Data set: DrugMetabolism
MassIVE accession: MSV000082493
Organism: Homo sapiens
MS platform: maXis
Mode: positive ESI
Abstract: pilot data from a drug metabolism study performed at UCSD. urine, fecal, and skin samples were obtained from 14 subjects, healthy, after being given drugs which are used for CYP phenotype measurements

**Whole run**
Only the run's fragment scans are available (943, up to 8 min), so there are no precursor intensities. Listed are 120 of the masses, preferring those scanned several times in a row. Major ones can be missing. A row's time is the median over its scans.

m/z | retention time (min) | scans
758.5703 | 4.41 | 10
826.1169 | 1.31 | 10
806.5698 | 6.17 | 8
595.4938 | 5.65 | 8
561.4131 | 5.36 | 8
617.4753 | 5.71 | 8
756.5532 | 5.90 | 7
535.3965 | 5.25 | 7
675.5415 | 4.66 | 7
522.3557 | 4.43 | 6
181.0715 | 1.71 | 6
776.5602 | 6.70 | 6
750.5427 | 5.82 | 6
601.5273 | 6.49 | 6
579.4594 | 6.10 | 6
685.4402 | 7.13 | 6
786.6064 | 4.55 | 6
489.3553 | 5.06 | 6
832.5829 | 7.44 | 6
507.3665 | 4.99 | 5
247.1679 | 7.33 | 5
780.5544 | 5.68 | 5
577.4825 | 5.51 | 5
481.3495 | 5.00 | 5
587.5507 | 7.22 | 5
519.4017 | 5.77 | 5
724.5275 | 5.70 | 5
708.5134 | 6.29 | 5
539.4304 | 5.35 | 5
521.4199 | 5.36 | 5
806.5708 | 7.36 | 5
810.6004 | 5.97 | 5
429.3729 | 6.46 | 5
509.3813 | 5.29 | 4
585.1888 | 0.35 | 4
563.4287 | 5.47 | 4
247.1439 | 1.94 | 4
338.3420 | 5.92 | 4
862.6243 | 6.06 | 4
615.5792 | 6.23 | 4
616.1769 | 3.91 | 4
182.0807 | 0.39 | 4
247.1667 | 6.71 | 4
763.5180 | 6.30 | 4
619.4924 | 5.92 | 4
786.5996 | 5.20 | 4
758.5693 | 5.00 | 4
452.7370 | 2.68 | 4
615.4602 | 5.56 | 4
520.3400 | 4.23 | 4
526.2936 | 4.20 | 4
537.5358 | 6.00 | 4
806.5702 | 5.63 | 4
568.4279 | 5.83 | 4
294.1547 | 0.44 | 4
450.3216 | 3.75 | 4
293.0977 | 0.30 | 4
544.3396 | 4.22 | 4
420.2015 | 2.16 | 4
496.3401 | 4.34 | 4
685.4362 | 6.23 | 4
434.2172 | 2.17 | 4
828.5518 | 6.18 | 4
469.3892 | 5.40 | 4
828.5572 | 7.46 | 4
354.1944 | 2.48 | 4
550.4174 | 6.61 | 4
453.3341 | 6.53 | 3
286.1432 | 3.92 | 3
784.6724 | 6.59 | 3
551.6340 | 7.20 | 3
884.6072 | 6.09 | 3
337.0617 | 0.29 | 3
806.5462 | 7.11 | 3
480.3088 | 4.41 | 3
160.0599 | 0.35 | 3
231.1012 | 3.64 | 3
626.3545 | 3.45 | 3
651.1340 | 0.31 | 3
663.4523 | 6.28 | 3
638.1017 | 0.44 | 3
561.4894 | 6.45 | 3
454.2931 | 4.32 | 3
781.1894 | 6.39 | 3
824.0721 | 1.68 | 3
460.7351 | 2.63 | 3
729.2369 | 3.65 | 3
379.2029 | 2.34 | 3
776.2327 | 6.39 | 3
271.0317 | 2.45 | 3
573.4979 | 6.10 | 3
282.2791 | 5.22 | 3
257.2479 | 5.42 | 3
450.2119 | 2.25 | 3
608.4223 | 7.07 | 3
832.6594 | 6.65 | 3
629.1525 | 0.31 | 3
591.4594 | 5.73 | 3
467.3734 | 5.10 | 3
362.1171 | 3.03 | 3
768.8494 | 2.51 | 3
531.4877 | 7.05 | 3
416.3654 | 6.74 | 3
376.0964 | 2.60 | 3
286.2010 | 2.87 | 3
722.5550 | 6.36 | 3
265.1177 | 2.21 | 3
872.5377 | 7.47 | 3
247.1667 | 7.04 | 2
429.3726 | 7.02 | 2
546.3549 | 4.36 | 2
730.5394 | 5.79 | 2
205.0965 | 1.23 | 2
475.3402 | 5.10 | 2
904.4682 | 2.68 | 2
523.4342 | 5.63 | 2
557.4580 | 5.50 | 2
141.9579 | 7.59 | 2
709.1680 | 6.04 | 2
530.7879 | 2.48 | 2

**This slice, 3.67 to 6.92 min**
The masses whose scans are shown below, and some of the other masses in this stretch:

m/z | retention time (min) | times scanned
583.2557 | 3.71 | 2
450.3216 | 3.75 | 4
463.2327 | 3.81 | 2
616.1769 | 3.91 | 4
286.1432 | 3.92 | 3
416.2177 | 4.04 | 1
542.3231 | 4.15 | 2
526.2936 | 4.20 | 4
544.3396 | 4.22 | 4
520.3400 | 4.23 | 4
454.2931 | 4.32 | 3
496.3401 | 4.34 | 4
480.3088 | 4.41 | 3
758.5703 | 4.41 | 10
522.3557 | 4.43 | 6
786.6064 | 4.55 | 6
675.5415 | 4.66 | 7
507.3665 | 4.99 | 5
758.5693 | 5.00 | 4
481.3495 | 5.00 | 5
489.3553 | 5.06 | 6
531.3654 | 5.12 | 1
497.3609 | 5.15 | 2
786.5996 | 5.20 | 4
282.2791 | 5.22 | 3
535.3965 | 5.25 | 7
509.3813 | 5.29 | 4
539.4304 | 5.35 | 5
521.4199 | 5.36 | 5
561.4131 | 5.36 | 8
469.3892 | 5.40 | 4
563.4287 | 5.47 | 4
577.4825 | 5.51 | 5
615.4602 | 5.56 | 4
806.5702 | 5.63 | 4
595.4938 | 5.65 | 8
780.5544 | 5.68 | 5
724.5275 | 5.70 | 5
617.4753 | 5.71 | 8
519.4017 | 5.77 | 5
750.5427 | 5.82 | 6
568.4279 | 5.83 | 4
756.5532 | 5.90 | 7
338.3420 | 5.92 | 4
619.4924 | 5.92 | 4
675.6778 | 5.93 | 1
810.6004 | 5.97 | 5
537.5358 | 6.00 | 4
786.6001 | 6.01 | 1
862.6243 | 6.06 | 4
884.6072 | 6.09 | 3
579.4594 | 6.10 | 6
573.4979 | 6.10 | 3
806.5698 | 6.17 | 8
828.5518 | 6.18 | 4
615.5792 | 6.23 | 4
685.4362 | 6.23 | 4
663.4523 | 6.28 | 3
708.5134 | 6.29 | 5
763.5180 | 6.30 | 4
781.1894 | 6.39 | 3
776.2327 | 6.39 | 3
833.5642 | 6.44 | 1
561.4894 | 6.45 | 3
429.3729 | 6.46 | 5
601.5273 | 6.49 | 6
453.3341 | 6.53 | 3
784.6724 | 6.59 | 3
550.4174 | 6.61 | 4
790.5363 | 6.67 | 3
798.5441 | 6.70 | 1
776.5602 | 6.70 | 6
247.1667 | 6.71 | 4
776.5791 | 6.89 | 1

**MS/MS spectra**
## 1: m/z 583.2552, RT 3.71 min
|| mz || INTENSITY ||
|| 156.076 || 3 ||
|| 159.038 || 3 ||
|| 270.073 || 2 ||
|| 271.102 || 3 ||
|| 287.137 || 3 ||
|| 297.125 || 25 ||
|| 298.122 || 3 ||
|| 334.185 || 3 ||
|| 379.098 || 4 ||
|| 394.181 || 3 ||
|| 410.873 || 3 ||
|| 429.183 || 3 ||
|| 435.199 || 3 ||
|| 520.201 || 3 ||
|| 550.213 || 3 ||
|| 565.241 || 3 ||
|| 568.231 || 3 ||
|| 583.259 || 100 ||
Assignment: Mass differences fit H2O to 565.241. Formula: undetermined. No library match.

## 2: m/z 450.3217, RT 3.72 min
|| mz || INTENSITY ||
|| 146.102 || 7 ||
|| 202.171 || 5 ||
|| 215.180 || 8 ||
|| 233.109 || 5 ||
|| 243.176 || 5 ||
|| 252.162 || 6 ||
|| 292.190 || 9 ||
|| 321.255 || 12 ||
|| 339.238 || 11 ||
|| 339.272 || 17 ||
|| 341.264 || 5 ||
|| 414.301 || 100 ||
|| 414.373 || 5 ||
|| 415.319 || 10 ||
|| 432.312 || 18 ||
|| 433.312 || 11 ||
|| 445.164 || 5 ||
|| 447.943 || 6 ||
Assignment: Likely glycodeoxycholic acid, CC(CCC(=O)NCC(=O)O)C1CCC2C3CCC4CC(O)CCC4(C)C3CC(O)C12C or a close isomer (C26H43NO5, [M+H]+). Likely class: Steroids and steroid derivatives.
Structure candidates for C26H43NO5 [M+H]+, most likely first: glycodeoxycholic acid, CC(CCC(=O)NCC(=O)O)C1CCC2C3CCC4CC(O)CCC4(C)C3CC(O)C12C 0.36; Glycohyodeoxycholic acid, CC(CCC(=O)NCC(=O)O)C1CCC2C3CC(O)C4CC(O)CCC4(C)C3CCC12C 0.03; not listed 0.61
Fragment ions: 414.301 C26H40NO3+; 339.238 C19H33NO4+•; 321.255 C24H33+; 292.190 C17H26NO3+

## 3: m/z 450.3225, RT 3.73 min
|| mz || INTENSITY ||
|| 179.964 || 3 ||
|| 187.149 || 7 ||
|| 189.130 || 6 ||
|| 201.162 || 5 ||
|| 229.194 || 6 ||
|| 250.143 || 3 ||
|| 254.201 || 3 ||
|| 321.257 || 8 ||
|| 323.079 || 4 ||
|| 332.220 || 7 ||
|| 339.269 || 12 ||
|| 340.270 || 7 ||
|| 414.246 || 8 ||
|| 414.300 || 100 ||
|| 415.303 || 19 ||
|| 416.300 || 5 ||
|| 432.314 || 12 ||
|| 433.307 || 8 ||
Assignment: Ion C26H44NO5+, likely [M+H]+ of C26H43NO5; structure open. This scan alone may not settle the call.
Structure candidates for C26H43NO5 [M+H]+, most likely first: glycodeoxycholic acid, CC(CCC(=O)NCC(=O)O)C1CCC2C3CCC4CC(O)CCC4(C)C3CC(O)C12C 0.24; not listed 0.76
Fragment ions: 414.300 C26H40NO3+; 339.269 C24H35O+; 332.220 C20H30NO3+; 321.257 C24H33+; 229.194 C17H25+

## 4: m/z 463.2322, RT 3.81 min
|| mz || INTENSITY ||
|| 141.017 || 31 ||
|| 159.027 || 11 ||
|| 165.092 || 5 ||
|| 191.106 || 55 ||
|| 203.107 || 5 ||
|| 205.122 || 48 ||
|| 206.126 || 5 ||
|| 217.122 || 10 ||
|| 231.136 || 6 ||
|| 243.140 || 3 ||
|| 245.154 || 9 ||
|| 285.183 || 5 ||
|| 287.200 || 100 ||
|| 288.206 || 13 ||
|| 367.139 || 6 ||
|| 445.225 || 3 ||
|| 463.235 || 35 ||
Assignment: Ion formula C25H35O8+; adduct and structure open.
Fragment ions: 463.235 C25H35O8+ precursor; 367.139 C18H23O8+; 287.200 C19H27O2+; 285.183 C19H25O2+; 245.154 C16H21O2+; 217.122 C14H17O2+; 205.122 C13H17O2+; 191.106 C12H15O2+; 141.017 C6H5O4+

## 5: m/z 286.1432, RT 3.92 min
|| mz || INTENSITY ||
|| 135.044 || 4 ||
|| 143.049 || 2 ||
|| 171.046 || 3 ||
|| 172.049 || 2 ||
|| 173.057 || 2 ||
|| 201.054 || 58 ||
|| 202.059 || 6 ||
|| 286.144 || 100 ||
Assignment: C17H19NO3, seen as [M+H]+. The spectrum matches Piperine, c1cc2c(cc1C=CC=CC(=O)N1CCCCC1)OCO2 (MSI level 2).
Fragment ions: 286.144 C17H20NO3+ precursor; 201.054 C12H9O3+ from *C(=O)C=CC=Cc1ccc2c(c1)OCO2; 143.049 C10H7O+; 135.044 C8H7O2+

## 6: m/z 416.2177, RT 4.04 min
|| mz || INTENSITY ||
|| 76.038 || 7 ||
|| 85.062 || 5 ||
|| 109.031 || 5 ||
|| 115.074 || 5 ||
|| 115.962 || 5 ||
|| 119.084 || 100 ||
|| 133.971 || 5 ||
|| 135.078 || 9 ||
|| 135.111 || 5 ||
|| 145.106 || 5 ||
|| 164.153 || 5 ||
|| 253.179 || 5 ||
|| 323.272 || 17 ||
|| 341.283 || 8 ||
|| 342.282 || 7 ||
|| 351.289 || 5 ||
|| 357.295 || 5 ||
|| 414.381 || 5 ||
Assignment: Best ion formula, uncertain: C22H30N3O5+.
Fragment ions: 253.179 C15H25O3+; 135.111 C5H15N2O2+; 119.084 C9H11+

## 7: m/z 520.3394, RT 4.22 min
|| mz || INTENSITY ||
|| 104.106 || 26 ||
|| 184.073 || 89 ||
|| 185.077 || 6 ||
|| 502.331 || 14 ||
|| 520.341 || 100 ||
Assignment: lysophosphatidylcholine; LPC 18:2; C26H50NO7P; [M+H]+.
Fragment ions: 520.341 C26H51NO7P+ precursor; 184.073 C5H15NO4P+; 104.106 C5H14NO+

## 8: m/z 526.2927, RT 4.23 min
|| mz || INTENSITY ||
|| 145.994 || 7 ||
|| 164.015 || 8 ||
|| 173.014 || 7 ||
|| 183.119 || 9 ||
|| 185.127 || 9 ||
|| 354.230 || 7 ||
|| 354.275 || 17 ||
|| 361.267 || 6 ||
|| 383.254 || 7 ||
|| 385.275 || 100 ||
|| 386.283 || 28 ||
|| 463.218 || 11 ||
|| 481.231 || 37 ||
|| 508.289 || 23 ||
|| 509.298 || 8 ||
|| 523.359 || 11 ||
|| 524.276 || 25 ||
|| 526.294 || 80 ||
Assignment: lysophosphatidylethanolamine; LPE 22:6; C27H44NO7P; [M+H]+.
Fragment ions: 526.294 C27H45NO7P+ precursor; 481.231 C25H38O7P+; 383.254 C18H40O6P+

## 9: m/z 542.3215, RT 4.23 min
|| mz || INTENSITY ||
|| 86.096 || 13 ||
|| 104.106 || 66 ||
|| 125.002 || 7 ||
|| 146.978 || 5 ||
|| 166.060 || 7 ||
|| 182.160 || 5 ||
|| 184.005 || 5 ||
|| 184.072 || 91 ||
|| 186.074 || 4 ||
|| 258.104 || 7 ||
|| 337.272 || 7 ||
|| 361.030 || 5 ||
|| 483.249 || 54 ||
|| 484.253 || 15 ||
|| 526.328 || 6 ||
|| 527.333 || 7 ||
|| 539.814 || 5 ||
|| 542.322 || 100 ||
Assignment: Appears at about the same time as scan 7, and together they fit one molecule, C26H50NO7P, as [M+H]+ there and [M+Na]+ here. So this ion is probably C26H50NNaO7P+.
Fragment ions: 542.322 C26H50NNaO7P+ precursor; 337.272 C21H37O3+; 104.106 C5H14NO+; 86.096 C5H12N+

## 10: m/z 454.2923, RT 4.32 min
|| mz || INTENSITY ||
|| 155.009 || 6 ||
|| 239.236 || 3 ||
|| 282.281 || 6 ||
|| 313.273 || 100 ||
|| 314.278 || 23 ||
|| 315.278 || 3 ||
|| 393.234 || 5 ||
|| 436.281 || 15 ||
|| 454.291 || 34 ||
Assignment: lysophosphatidylethanolamine; LPE 16:0; C21H44NO7P; [M+H]+.
Fragment ions: 454.291 C21H45NO7P+ precursor; 436.281 C21H43NO6P+; 313.273 C19H37O3+; 155.009 C3H8O5P+

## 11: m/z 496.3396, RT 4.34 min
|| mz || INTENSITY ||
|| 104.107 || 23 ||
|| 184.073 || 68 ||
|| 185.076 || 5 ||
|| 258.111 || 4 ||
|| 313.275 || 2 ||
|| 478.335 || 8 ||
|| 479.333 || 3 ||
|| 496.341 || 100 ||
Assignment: Fragments are those of a lysophosphatidylcholine. Mass fits LPC 16:0, C24H50NO7P, as [M+H]+.
Fragment ions: 496.341 C24H51NO7P+ precursor; 184.073 C5H15NO4P+; 104.107 C5H14NO+

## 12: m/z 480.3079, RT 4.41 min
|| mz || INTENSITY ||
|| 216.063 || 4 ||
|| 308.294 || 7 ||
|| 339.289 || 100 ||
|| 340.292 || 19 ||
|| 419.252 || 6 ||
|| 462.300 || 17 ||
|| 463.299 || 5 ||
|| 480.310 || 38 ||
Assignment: LPE 18:1, C23H46NO7P, [M+H]+; lysophosphatidylethanolamine by its class-specific fragments.
Fragment ions: 480.310 C23H47NO7P+ precursor; 419.252 C21H40O6P+; 339.289 C21H39O3+; 308.294 C20H38NO+

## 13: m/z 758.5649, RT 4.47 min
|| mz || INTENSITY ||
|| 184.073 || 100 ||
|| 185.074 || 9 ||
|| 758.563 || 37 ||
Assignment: phosphatidylcholine; PC 34:2; C42H80NO8P; [M+H]+.
Fragment ions: 758.563 C42H81NO8P+ precursor; 184.073 C5H15NO4P+

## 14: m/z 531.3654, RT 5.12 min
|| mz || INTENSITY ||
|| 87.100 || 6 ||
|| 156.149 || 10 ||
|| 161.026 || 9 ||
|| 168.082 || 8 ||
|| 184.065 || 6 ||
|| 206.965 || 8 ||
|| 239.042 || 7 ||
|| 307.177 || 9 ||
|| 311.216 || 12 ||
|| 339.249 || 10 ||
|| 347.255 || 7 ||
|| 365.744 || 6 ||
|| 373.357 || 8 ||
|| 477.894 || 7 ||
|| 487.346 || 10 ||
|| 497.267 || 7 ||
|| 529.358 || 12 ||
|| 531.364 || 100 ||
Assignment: Ion formula C30H52NaO6+; adduct and structure open. This ion alone may not settle the call.

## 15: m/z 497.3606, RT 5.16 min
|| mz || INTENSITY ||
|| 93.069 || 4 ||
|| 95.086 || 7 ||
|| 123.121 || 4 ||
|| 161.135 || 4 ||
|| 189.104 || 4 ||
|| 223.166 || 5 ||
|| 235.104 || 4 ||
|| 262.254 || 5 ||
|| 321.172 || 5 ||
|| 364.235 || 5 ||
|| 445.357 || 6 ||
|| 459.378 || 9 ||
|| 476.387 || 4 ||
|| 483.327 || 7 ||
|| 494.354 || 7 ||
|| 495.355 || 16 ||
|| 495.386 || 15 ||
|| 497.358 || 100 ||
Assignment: Small ions: 95.086 C7H11+, 93.069 C7H9+. Formula: undetermined. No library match.

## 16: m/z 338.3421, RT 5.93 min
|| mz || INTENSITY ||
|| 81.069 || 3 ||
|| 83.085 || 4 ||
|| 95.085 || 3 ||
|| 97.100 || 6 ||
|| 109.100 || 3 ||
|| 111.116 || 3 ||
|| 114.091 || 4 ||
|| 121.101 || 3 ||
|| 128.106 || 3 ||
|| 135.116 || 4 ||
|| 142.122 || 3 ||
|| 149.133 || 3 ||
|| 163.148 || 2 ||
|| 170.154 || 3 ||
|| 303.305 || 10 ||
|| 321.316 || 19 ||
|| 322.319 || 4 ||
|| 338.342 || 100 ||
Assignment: Lipid FA 22:1 amide (C22H43NO, [M+H]+), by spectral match.
Fragment ions: 338.342 C22H44NO+ precursor; 321.316 C22H41O+; 303.305 C22H39+; 170.154 C10H20NO+; 163.148 C12H19+; 149.133 C11H17+; 142.122 C8H16NO+; 135.116 C10H15+; 128.106 C7H14NO+; 121.101 C9H13+; 114.091 C6H12NO+; 111.116 C8H15+; 109.100 C8H13+; 97.100 C7H13+; 95.085 C7H11+; 83.085 C6H11+; 81.069 C6H9+

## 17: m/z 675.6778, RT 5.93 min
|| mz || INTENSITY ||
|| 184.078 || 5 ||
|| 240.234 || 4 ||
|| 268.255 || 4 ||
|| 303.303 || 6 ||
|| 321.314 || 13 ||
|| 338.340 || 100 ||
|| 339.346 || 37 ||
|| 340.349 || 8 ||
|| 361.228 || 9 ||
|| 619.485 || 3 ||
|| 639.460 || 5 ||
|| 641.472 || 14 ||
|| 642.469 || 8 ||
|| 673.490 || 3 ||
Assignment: Appears at about the same time as scan 16, and together they fit one molecule, C22H43NO, as [M+H]+ there and [2M+H]+ here. So this ion is probably C44H87N2O2+.
Fragment ions: 338.340 C22H44NO+; 321.314 C22H41O+; 303.303 C22H39+

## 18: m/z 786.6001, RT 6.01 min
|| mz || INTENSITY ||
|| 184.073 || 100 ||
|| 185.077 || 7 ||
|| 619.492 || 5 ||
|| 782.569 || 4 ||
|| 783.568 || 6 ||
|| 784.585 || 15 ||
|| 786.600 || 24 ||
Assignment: Lipid: PC 36:2 (C44H84NO8P, [M+H]+).
Fragment ions: 786.600 C44H85NO8P+ precursor; 184.073 C5H15NO4P+

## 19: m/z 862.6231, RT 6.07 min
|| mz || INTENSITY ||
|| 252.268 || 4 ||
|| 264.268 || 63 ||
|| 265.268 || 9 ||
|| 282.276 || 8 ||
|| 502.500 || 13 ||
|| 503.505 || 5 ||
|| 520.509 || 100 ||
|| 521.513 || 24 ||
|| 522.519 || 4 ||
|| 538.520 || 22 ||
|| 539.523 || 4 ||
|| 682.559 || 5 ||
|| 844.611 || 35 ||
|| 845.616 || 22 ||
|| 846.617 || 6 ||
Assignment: [M+H]+ of Hex2Cer 18:1;O2/16:0, C46H87NO13; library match, given at the level the spectrum supports.
Fragment ions: 845.616 C46H87NO12+•; 682.559 C40H76NO7+; 538.520 C34H68NO3+; 520.509 C34H66NO2+; 264.268 C18H34N+; 252.268 C17H34N+

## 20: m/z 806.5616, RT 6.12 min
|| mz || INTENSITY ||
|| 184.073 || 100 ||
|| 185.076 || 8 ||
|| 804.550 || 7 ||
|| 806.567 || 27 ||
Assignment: A weak lead: PC 38:7, C46H78NO8P, [M+H]+. What was isolated is the M+2 isotope of that ion.

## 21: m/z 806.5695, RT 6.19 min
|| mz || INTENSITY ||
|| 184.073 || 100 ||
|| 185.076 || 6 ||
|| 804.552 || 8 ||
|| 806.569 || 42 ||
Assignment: Fragments are those of a phosphatidylcholine. Mass fits PC 38:6, C46H80NO8P, as [M+H]+. Only the total of carbons and double bonds is known.
Fragment ions: 806.569 C46H81NO8P+ precursor; 184.073 C5H15NO4P+

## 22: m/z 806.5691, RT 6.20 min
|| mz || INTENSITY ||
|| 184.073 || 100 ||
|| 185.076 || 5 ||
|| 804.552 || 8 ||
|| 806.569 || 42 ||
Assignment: Fragments are those of a phosphatidylcholine. Mass fits PC 38:6, C46H80NO8P, as [M+H]+.
Fragment ions: 806.569 C46H81NO8P+ precursor; 184.073 C5H15NO4P+

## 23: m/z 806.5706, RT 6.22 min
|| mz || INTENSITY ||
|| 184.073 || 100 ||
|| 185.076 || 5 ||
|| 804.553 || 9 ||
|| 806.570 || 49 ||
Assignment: Level 3: PC 38:6 | C46H80NO8P | [M+H]+.
Fragment ions: 806.570 C46H81NO8P+ precursor; 184.073 C5H15NO4P+

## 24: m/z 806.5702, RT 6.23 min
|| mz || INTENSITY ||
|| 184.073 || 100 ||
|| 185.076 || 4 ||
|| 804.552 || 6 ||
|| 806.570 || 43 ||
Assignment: PC 38:6, C46H80NO8P, [M+H]+; phosphatidylcholine by its class-specific fragments.
Fragment ions: 806.570 C46H81NO8P+ precursor; 184.073 C5H15NO4P+

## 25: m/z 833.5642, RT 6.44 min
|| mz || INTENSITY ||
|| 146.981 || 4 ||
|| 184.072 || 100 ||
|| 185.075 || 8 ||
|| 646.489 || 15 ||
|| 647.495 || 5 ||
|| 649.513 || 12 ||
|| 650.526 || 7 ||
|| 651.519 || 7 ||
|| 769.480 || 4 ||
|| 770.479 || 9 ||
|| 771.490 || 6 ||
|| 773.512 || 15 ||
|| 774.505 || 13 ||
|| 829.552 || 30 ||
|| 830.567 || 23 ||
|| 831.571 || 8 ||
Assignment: Best ion formula, uncertain: C43H82N2O11P+.
Fragment ions: 774.505 C41H75O11P+•; 771.490 C40H72N2O10P+; 650.526 C39H73NO4P+; 647.495 C38H67N2O6+; 184.072 C5H15NO4P+

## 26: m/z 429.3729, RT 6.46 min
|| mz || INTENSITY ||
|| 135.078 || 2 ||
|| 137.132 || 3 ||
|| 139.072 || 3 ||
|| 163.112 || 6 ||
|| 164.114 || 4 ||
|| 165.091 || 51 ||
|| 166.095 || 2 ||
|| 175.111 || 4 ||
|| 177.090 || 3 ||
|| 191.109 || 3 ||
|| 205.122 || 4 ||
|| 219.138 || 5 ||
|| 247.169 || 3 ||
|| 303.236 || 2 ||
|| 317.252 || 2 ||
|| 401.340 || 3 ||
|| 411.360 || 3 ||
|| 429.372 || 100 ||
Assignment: Ion formula C29H49O2+; adduct and structure open.
Fragment ions: 429.372 C29H49O2+ precursor; 411.360 C29H47O+; 401.340 C27H45O2+; 247.169 C16H23O2+; 219.138 C14H19O2+; 205.122 C13H17O2+; 177.090 C11H13O2+; 175.111 C12H15O+; 165.091 C10H13O2+; 163.112 C11H15O+; 137.132 C10H17+

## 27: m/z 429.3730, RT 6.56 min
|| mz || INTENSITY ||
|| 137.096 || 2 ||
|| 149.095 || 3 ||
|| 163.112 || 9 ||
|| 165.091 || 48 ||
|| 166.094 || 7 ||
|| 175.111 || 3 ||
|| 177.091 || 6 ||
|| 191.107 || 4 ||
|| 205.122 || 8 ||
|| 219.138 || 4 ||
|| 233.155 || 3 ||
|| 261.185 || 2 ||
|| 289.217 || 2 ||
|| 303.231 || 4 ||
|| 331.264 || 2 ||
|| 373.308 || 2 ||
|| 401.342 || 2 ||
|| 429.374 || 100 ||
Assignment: Ion formula C29H49O2+; adduct and structure open. Likely class: Prenol lipids.
Fragment ions: 429.374 C29H49O2+ precursor; 303.231 C20H31O2+; 219.138 C14H19O2+; 205.122 C13H17O2+; 177.091 C11H13O2+; 175.111 C12H15O+; 165.091 C10H13O2+; 163.112 C11H15O+; 149.095 C10H13O+

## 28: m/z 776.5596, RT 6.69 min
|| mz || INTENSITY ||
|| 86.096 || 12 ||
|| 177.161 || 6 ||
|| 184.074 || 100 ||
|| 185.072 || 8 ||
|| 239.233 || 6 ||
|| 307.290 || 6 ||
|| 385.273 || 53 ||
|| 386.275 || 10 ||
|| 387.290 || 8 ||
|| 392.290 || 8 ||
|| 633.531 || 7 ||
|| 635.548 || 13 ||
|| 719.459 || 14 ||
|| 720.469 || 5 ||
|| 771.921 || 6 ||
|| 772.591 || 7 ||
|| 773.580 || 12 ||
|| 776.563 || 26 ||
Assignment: Ion formula C45H79NO7P+; adduct and structure open. Likely class: Glycerophospholipids.
Fragment ions: 776.563 C45H79NO7P+ precursor; 635.548 C40H76O3P+; 392.290 C20H43NO4P+; 385.273 C25H37O3+; 184.074 C5H15NO4P+; 86.096 C5H12N+

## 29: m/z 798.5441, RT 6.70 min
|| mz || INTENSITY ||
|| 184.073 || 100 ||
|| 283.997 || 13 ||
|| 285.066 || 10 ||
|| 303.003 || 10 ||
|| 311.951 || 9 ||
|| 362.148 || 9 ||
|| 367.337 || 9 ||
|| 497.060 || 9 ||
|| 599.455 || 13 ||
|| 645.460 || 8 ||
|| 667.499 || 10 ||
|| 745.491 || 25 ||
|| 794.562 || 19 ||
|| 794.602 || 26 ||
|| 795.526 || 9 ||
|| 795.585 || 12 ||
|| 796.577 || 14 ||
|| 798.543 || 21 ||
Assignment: Best ion formula, uncertain: C45H78NNaO7P+. This ion alone may not settle the call.
Fragment ions: 798.543 C45H78NNaO7P+ precursor; 362.148 C17H26NNaO4P+

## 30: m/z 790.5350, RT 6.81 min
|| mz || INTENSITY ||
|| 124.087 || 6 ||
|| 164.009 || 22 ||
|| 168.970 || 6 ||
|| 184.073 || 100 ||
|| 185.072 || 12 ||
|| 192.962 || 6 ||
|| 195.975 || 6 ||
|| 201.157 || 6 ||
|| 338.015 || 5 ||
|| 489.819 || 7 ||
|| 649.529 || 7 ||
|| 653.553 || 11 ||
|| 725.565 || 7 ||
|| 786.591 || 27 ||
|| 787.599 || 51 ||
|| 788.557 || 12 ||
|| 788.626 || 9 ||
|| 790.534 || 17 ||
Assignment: Best ion formula, uncertain: C45H77NO8P+.

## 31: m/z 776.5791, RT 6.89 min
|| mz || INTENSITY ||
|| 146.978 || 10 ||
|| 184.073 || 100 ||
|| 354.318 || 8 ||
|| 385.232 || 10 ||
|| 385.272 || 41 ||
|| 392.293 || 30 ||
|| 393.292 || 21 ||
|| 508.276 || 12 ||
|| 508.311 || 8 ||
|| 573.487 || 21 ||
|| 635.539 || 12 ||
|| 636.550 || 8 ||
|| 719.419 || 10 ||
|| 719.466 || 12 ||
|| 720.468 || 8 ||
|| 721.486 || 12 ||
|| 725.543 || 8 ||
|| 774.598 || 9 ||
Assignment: Best ion formula, uncertain: C42H83NO9P+. Likely class: Glycerophospholipids.
Fragment ions: 635.539 C39H74NO3P+•; 392.293 C27H38NO+; 385.272 C25H37O3+; 184.073 C5H15NO4P+

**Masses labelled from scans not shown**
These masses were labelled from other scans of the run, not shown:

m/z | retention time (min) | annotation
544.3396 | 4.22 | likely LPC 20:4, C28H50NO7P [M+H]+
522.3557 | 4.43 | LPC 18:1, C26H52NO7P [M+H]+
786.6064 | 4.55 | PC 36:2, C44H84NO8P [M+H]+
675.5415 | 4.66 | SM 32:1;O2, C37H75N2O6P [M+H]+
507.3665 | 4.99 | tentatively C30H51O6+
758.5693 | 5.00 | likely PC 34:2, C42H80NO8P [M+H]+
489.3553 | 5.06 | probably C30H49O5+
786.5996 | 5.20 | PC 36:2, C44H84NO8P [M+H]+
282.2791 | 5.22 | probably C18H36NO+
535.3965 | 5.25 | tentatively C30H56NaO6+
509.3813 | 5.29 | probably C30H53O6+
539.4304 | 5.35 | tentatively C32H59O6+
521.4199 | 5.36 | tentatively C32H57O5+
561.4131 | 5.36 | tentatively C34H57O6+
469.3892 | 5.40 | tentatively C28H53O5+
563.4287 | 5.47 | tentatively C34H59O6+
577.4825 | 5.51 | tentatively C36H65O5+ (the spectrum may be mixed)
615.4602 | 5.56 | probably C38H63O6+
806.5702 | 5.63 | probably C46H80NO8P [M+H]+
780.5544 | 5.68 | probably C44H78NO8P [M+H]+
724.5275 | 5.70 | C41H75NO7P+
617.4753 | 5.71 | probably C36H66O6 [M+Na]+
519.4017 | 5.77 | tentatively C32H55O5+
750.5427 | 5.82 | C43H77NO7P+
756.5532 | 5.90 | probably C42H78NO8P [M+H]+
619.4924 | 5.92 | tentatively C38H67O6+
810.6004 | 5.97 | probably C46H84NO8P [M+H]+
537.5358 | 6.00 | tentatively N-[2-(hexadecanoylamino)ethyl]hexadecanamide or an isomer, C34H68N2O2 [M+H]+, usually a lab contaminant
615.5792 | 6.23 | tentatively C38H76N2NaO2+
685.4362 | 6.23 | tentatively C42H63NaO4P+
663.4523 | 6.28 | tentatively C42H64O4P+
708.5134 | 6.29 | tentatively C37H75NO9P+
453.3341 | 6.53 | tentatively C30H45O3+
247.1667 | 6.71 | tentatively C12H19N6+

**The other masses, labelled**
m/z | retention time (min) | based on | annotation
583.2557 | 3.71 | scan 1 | unknown
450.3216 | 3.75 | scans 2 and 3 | likely glycodeoxycholic acid or an isomer, C26H43NO5 [M+H]+
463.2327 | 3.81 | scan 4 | C25H35O8+
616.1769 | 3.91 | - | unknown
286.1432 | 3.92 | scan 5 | putatively Piperine, C17H19NO3 [M+H]+
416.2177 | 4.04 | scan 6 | tentatively C22H30N3O5+
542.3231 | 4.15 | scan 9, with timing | probably [M+Na]+ of the molecule that gives 520.3400 (LPC 18:2)
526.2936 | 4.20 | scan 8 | LPE 22:6, C27H44NO7P [M+H]+
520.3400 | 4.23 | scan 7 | LPC 18:2, C26H50NO7P [M+H]+
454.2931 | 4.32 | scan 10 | LPE 16:0, C21H44NO7P [M+H]+
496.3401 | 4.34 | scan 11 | LPC 16:0, C24H50NO7P [M+H]+
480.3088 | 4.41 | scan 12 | LPE 18:1, C23H46NO7P [M+H]+
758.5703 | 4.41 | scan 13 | PC 34:2, C42H80NO8P [M+H]+
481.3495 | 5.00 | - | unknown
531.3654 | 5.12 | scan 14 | probably C30H52NaO6+
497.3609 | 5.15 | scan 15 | unknown
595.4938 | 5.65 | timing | probably [M+H]+ of the molecule that gives 617.4753 (C36H66O6)
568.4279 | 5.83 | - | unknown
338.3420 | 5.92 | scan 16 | putatively FA 22:1 amide, C22H43NO [M+H]+, usually a lab contaminant
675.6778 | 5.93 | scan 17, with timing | probably [2M+H]+ of the molecule that gives 338.3420 (putatively FA 22:1 amide), usually a lab contaminant
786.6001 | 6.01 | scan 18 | PC 36:2, C44H84NO8P [M+H]+
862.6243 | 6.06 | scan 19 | putatively Hex2Cer 18:1;O2/16:0, C46H87NO13 [M+H]+
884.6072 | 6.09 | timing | probably [M+Na]+ of the molecule that gives 862.6243 (putatively Hex2Cer 18:1;O2/16:0)
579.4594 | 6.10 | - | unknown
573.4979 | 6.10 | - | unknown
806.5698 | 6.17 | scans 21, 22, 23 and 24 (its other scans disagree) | PC 38:6, C46H80NO8P [M+H]+
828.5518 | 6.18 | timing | probably [M+Na]+ of the molecule that gives 806.5698 (PC 38:6)
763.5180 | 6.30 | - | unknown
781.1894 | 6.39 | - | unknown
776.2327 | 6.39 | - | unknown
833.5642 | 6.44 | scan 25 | tentatively C43H82N2O11P+
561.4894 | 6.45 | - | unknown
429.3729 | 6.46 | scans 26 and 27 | C29H49O2+
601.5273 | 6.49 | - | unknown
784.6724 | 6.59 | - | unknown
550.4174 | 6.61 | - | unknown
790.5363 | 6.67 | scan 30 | tentatively C45H77NO8P+
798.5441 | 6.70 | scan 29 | tentatively C45H78NNaO7P+
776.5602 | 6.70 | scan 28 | C45H79NO7P+
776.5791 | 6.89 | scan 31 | tentatively C42H83NO9P+

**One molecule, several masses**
- At 4.23 min, 2 masses probably come from one molecule, LPC 18:2 (C26H50NO7P): 520.3400 [M+H]+ and 542.3231 [M+Na]+.
- At 5.71 min, 2 masses probably come from one molecule, C36H66O6: 617.4753 [M+Na]+ and 595.4938 [M+H]+.
- At 5.92 min, 2 masses probably come from one molecule, putatively FA 22:1 amide (C22H43NO), usually a lab contaminant: 338.3420 [M+H]+ and 675.6778 [2M+H]+.
- At 6.06 min, 2 masses probably come from one molecule, putatively Hex2Cer 18:1;O2/16:0 (C46H87NO13): 862.6243 [M+H]+ and 884.6072 [M+Na]+.
- At 6.17 min, 2 masses probably come from one molecule, PC 38:6 (C46H80NO8P): 806.5698 [M+H]+ and 828.5518 [M+Na]+.